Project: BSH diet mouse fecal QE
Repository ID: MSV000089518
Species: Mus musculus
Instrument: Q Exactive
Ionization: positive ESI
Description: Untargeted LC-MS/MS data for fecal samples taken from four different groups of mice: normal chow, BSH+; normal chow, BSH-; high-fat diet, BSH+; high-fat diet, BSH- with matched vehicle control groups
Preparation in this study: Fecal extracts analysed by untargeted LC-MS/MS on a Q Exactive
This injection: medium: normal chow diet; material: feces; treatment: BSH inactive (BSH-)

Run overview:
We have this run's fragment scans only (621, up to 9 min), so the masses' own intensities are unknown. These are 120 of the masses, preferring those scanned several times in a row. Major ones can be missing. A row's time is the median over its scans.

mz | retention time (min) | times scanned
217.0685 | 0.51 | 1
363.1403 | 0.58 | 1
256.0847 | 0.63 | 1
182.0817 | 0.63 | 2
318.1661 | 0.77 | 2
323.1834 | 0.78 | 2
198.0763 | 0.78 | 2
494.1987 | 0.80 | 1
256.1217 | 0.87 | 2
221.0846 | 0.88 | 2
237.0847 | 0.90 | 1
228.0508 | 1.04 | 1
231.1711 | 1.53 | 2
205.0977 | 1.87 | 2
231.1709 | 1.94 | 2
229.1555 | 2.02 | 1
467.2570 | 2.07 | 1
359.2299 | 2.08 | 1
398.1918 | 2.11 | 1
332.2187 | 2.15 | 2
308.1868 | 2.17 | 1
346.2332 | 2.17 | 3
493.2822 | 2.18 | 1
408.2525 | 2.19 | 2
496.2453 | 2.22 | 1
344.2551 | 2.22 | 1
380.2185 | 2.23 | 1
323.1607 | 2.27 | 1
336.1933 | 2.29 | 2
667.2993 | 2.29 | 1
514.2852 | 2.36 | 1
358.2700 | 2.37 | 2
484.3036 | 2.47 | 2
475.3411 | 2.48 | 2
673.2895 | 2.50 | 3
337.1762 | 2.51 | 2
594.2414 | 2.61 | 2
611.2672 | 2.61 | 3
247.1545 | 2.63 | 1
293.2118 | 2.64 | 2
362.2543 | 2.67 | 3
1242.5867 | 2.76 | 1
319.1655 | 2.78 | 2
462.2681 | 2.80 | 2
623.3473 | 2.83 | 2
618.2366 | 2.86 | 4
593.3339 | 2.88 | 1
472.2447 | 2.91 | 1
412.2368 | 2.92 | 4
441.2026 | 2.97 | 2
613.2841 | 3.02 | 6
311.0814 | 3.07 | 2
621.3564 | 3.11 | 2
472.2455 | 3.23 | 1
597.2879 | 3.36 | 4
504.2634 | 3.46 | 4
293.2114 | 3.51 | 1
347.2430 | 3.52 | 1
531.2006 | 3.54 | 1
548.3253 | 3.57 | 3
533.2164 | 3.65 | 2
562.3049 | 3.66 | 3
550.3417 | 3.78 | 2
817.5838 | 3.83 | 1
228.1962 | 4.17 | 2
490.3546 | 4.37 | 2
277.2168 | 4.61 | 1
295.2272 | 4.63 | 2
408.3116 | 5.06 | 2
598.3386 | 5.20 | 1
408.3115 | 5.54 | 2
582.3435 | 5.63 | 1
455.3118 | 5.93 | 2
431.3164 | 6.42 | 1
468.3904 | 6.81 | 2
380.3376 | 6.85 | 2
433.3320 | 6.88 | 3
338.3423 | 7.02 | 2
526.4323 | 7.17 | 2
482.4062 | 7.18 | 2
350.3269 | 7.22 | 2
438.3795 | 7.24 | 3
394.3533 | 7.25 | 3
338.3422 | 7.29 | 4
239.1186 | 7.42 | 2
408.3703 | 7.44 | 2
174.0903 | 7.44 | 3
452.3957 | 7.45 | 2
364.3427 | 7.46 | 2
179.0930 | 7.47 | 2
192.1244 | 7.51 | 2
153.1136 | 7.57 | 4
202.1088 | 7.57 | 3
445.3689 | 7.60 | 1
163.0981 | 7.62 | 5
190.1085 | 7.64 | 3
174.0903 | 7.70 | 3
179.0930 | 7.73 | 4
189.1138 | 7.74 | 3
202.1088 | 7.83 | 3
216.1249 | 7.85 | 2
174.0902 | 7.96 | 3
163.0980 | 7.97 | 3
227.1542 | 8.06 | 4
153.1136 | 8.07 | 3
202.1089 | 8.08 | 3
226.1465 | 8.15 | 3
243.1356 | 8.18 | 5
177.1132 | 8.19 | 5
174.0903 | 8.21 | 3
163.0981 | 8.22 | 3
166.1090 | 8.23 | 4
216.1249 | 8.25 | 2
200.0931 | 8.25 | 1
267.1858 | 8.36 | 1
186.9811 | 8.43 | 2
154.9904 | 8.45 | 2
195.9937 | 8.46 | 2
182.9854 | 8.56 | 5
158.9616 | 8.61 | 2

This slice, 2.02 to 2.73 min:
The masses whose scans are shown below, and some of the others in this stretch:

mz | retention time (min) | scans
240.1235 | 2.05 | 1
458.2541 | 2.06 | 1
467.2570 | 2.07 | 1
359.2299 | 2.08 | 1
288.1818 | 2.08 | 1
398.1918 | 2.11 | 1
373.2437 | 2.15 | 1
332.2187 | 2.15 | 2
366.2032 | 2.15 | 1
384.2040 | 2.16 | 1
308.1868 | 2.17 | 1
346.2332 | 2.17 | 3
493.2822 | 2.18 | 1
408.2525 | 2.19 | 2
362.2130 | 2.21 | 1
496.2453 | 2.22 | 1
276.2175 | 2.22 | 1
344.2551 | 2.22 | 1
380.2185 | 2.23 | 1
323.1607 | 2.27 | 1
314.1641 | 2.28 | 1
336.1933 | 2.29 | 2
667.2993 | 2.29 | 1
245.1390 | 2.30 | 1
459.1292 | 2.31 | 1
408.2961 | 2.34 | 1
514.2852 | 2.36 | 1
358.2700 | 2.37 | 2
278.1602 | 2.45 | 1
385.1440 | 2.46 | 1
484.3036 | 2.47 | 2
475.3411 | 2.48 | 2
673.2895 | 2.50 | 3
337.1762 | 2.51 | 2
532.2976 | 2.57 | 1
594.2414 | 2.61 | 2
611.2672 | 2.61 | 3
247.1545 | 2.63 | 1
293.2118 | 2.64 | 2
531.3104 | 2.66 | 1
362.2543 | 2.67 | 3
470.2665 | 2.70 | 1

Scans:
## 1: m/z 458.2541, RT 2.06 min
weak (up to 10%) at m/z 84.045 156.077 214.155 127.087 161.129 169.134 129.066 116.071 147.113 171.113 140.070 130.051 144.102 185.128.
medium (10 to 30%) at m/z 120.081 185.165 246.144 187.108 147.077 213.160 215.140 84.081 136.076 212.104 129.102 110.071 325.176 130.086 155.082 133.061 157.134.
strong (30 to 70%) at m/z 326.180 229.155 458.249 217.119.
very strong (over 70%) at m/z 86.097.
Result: Small ions: 171.113 C8H15N2O2+, 169.134 C9H17N2O+, 161.129 C7H17N2O2+, 157.134 C8H17N2O+, 156.077 C6H10N3O2+, 155.082 C7H11N2O2+, 147.113 C6H15N2O2+, 147.077 C5H11N2O3+, 144.102 C7H14NO2+, 140.070 C7H10NO2+, 136.076 C8H10NO+, 130.086 C6H12NO2+, 129.102 C6H13N2O+, 129.066 C5H9N2O2+, 127.087 C6H11N2O+, 120.081 C8H10N+, 116.071 C5H10NO2+, 110.071 C5H8N3+, 86.097 C5H12N+, 84.081 C5H10N+, 84.045 C4H6NO+. Commonly read as 136.076 (tyrosine immonium), 120.081 (phenylalanine immonium), 110.071 (histidine immonium), though other structures fit.

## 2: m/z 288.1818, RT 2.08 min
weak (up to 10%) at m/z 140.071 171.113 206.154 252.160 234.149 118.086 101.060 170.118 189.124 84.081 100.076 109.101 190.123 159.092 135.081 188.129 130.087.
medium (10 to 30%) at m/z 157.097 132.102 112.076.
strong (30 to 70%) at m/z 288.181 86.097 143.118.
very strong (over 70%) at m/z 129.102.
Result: Small ions: 140.071 C7H10NO2+, 132.102 C6H14NO2+, 129.102 C6H13N2O+, 112.076 C6H10NO+, 86.097 C5H12N+. Commonly read as 86.097 (leucine or isoleucine immonium), though other structures fit.

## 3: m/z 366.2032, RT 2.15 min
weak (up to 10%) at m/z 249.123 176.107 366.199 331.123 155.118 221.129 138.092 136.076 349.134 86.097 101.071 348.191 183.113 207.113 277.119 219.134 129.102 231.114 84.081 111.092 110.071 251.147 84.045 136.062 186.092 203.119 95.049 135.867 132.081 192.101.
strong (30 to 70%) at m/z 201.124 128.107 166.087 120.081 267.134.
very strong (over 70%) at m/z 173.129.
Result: Ion C18H28N3O5+, likely [M+H]+ of C18H27N3O5; structure open. Class: Polypeptides.
Annotated peaks: 366.199 precursor | 267.134 C13H19N2O4+ loss of C5H9NO | 249.123 C13H17N2O3+ | 221.129 C12H17N2O2+ | 201.124 C9H17N2O3+ | 176.107 C11H14NO+ | 173.129 C8H17N2O2+ | 166.087 C9H12NO2+ | 155.118 C8H15N2O+ | 138.092 C8H12NO+ | 136.076 C8H10NO+ | 128.107 C7H14NO+ | 120.081 C8H10N+ | 101.071 C4H9N2O+ | 86.097 C5H12N+
Structure candidates for C18H27N3O5 [M+H]+, most likely first: 0.44 Val-Thr-Phe, CC(C)C(N)C(=O)NC(C(=O)NC(Cc1ccccc1)C(=O)O)C(C)O | 0.56 not listed

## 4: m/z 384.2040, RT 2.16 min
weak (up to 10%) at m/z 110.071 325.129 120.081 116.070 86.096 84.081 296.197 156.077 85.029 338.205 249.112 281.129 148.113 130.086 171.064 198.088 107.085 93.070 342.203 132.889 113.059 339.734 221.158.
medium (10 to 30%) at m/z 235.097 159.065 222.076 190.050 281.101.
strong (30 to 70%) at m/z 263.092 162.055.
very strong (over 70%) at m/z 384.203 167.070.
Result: Small ions: 159.065 C7H11O4+, 156.077 C6H10N3O2+, 120.081 C8H10N+, 116.070 C5H10NO2+, 110.071 C5H8N3+, 86.096 C5H12N+, 85.029 C4H5O2+, 84.081 C5H10N+.

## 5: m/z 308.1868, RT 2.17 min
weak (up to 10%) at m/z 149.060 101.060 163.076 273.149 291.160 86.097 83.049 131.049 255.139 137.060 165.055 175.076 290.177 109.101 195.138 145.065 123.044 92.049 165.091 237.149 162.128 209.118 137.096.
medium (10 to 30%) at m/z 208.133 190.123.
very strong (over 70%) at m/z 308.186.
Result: Best ion formula, uncertain: C17H26NO4+.
Annotated peaks: 308.186 precursor | 291.160 C17H23O4+ loss of NH3 | 273.149 C17H21O3+ loss of H2O + NH3 | 255.139 C17H19O2+ loss of 2 H2O + NH3 | 208.133 C12H18NO2+ | 195.138 C12H19O2+ | 190.123 C12H16NO+ | 175.076 C11H11O2+ | 165.055 C9H9O3+ | 163.076 C10H11O2+ | 149.060 C9H9O2+ | 145.065 C10H9O+ | 137.060 C8H9O2+ | 131.049 C9H7O+ | 109.101 C8H13+ | 101.060 C5H9O2+ | 86.097 C5H12N+ | 83.049 C5H7O+

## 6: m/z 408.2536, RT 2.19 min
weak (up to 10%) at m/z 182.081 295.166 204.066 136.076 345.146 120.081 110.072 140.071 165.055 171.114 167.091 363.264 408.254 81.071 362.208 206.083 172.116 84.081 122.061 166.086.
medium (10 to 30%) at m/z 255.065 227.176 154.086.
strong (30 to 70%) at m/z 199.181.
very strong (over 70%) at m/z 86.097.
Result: Small ions: 154.086 C8H12NO2+, 136.076 C8H10NO+, 86.097 C5H12N+. Commonly read as 86.097 (leucine or isoleucine immonium), though other structures fit.

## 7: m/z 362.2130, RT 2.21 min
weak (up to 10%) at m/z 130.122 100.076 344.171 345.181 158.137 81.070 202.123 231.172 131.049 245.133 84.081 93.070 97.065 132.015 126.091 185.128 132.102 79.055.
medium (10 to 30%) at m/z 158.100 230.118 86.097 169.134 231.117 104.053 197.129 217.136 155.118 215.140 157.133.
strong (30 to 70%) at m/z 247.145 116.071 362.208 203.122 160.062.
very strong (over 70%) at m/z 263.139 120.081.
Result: Small ions: 169.134 C9H17N2O+, 160.062 C7H6N5+, 155.118 C8H15N2O+, 130.122 C7H16NO+, 126.091 C7H12NO+, 120.081 C8H10N+, 116.071 C5H10NO2+, 100.076 C5H10NO+, 97.065 C6H9O+, 93.070 C7H9+, 86.097 C5H12N+, 84.081 C5H10N+, 81.070 C6H9+. Commonly read as 120.081 (phenylalanine immonium), 86.097 (leucine or isoleucine immonium), though other structures fit.

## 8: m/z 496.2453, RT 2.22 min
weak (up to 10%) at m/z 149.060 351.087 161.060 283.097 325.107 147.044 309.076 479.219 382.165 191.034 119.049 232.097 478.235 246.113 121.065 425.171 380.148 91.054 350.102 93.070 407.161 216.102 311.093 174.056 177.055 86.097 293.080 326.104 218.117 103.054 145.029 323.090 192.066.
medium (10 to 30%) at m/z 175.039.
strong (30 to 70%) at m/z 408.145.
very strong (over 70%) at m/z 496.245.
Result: Ion C27H34N3O6+, likely [M+H]+ of C27H33N3O6; structure open.
Annotated peaks: 496.245 precursor | 479.219 C27H31N2O6+ loss of NH3 | 478.235 C27H32N3O5+ loss of H2O | 425.171 C23H25N2O6+ loss of C4H9N | 408.145 C23H22NO6+ loss of C4H12N2 | 382.165 C22H24NO5+ | 351.087 C20H15O6+ | 325.107 C19H17O5+ | 309.076 C18H13O5+ | 283.097 C17H15O4+ | 246.113 C14H16NO3+ | 232.097 C13H14NO3+ | 191.034 C10H7O4+ | 175.039 C10H7O3+ | 161.060 C10H9O2+ | 149.060 C9H9O2+ | 147.044 C9H7O2+ | 121.065 C8H9O+ | 119.049 C8H7O+
Structure candidates for C27H33N3O6 [M+H]+, most likely first: 0.09 COc1c2ccc(c1OC)Oc1cc(ccc1O)C=CC(=O)NCCCNCCCCNC(=O)C=C2 | 0.06 COc1ccc2cc1Oc1cc(cc(OC)c1O)C=CC(=O)NCCCCNCCCNC(=O)C=C2 | 0.04 COc1cc2ccc1Oc1cc(cc(OC)c1O)C=CC(=O)NCCCCNCCCNC(=O)C=C2 (in silico) | 0.03 COc1cc2ccc1Oc1cc(cc(OC)c1O)C=CC(=O)NCCCNCCCCNC(=O)C=C2 (in silico) | 0.78 not listed

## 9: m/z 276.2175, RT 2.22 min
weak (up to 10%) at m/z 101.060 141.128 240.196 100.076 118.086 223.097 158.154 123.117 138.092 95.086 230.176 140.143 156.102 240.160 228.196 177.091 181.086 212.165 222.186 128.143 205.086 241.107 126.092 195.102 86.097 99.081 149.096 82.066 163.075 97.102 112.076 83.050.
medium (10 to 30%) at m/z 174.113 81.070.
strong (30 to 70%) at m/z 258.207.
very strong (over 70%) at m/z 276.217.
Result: Ion C14H30NO4+, likely [M+H]+ of C14H29NO4; structure open.
Annotated peaks: 276.217 precursor | 258.207 C14H28NO3+ loss of H2O | 240.196 C14H26NO2+ loss of 2 H2O | 230.176 C12H24NO3+ loss of C2H6O | 174.113 C8H16NO3+ | 158.154 C9H20NO+ | 141.128 C9H17O+ | 140.143 C9H18N+ | 138.092 C8H12NO+ | 123.117 C9H15+ | 118.086 C5H12NO2+ | 101.060 C5H9O2+ | 100.076 C5H10NO+ | 95.086 C7H11+ | 81.070 C6H9+

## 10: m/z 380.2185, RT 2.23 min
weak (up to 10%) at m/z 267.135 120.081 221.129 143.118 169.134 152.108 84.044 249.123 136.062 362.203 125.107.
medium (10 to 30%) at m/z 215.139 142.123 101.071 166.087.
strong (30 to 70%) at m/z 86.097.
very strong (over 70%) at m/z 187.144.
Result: Ion C19H30N3O5+, likely [M+H]+ of C19H29N3O5; structure open. Class: Polypeptides.
Annotated peaks: 267.135 C13H19N2O4+ | 221.129 C12H17N2O2+ | 215.139 C10H19N2O3+ | 187.144 C9H19N2O2+ | 166.087 C9H12NO2+ | 143.118 C7H15N2O+ | 142.123 C8H16NO+ | 120.081 C8H10N+ | 101.071 C4H9N2O+ | 86.097 C5H12N+
Structure candidates for C19H29N3O5 [M+H]+, most likely first: 0.44 Thr-Ile-Phe, CCC(C)C(NC(=O)C(N)C(C)O)C(=O)NC(Cc1ccccc1)C(=O)O | 0.07 Thr-Leu-Phe, CC(C)CC(NC(=O)C(N)C(C)O)C(=O)NC(Cc1ccccc1)C(=O)O | 0.49 not listed

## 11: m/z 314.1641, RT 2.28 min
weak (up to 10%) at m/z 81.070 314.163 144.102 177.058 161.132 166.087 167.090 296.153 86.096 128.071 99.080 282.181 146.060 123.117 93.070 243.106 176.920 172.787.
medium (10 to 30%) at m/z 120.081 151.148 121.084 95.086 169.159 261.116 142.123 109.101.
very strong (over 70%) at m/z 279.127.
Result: Losses from the precursor: H2O + NH3 to 279.127. Small ions: 169.159 C11H21O+, 151.148 C11H19+, 142.123 C8H16NO+, 120.081 C8H10N+, 109.101 C8H13+, 95.086 C7H11+, 81.070 C6H9+. Commonly read as 120.081 (phenylalanine immonium), though other structures fit.

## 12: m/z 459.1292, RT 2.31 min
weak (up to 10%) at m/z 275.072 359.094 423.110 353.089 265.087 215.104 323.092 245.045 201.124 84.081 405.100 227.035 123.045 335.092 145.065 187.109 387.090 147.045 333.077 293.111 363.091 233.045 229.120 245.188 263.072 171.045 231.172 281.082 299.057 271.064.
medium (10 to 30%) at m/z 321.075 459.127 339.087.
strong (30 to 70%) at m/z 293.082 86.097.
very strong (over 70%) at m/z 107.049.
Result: Small ions: 123.045 C7H7O2+, 107.049 C7H7O+, 86.097 C5H12N+, 84.081 C5H10N+. Commonly read as 86.097 (leucine or isoleucine immonium), though other structures fit.

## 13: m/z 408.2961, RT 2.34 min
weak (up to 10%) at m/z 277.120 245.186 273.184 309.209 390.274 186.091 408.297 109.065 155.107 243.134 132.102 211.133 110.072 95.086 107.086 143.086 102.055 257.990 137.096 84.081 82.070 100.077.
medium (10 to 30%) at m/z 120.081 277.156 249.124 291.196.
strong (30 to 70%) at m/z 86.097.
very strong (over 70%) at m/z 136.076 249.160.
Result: Small ions: 136.076 C8H10NO+, 120.081 C8H10N+, 86.097 C5H12N+. Commonly read as 136.076 (tyrosine immonium), 120.081 (phenylalanine immonium), 86.097 (leucine or isoleucine immonium), though other structures fit.

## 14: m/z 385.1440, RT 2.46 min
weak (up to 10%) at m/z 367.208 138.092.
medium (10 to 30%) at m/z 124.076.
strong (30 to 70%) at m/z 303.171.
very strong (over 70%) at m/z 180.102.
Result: Small ions: 124.076 C7H10NO+. Formula candidates: C17H25N2O6S+, score 0.15.

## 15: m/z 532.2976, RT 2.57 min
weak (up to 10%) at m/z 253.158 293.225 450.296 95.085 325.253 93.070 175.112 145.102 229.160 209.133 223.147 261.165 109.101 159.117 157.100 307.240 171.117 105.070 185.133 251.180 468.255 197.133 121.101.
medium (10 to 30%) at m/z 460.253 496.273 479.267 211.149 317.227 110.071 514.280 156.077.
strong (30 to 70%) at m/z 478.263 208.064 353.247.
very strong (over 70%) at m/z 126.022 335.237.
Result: Best ion formula, uncertain: C26H46NO8S+.
Annotated peaks: 496.273 C26H42NO6S+ loss of 2 H2O | 478.263 C26H40NO5S+ loss of 3 H2O | 460.253 C26H38NO4S+ | 353.247 C24H33O2+ | 335.237 C24H31O+ | 325.253 C23H33O+ | 317.227 C24H29+ | 253.158 C18H21O+ | 251.180 C19H23+ | 211.149 C16H19+ | 209.133 C16H17+ | 208.064 C7H14NO4S+ | 197.133 C15H17+ | 185.133 C14H17+ | 175.112 C12H15O+ | 171.117 C13H15+ | 159.117 C12H15+ | 157.100 C12H13+ | 145.102 C11H13+ | 126.022 C2H8NO3S+ | 121.101 C9H13+ | 109.101 C8H13+ | 105.070 C8H9+ | 95.085 C7H11+ | 93.070 C7H9+

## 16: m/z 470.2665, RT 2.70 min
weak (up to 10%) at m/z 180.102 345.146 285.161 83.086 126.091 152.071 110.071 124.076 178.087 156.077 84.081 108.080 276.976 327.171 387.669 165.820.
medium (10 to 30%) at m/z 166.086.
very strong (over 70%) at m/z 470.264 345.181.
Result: Small ions: 126.091 C7H12NO+, 83.086 C6H11+. Formula candidates: C26H36N3O5+, score 0.19.

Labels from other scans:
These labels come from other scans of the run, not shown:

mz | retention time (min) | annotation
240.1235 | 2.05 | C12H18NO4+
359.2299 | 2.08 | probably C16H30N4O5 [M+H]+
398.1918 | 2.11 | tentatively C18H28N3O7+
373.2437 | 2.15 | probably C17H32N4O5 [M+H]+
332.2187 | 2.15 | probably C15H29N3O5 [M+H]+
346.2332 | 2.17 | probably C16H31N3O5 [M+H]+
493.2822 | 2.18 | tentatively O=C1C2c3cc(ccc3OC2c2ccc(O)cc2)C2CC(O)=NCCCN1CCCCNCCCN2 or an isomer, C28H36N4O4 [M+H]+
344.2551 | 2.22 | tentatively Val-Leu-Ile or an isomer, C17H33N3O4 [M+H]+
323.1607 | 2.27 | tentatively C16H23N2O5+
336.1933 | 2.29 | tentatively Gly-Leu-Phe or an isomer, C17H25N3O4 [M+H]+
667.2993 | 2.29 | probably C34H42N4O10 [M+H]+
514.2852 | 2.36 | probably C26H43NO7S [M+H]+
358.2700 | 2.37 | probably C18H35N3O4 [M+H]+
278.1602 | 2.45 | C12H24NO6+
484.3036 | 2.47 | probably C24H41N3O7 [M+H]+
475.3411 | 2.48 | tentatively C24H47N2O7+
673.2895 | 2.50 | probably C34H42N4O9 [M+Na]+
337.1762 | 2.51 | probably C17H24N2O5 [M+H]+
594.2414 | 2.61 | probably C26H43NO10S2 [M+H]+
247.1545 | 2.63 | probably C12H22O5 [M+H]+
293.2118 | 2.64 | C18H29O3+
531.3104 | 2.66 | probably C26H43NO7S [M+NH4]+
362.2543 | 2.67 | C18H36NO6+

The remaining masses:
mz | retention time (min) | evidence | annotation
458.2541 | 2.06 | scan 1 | unassigned
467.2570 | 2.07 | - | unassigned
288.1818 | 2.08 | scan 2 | unassigned
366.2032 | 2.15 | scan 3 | probably C18H27N3O5 [M+H]+
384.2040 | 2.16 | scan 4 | unassigned
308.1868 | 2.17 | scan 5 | tentatively C17H26NO4+
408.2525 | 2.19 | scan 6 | unassigned
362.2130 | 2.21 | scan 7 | unassigned
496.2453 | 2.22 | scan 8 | probably C27H33N3O6 [M+H]+
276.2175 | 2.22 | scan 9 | probably C14H29NO4 [M+H]+
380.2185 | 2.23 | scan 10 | probably C19H29N3O5 [M+H]+
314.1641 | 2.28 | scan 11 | unassigned
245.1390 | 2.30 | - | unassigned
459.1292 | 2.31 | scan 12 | unassigned
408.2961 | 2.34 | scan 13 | unassigned
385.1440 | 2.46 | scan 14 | unassigned
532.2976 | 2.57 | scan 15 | tentatively C26H46NO8S+
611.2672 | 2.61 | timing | probably [M+NH4]+ of the molecule that gives 594.2414 (C26H43NO10S2)
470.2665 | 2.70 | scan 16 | unassigned

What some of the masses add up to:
- At 2.61 min, 2 masses probably come from one molecule, C26H43NO10S2: 594.2414 [M+H]+ and 611.2672 [M+NH4]+.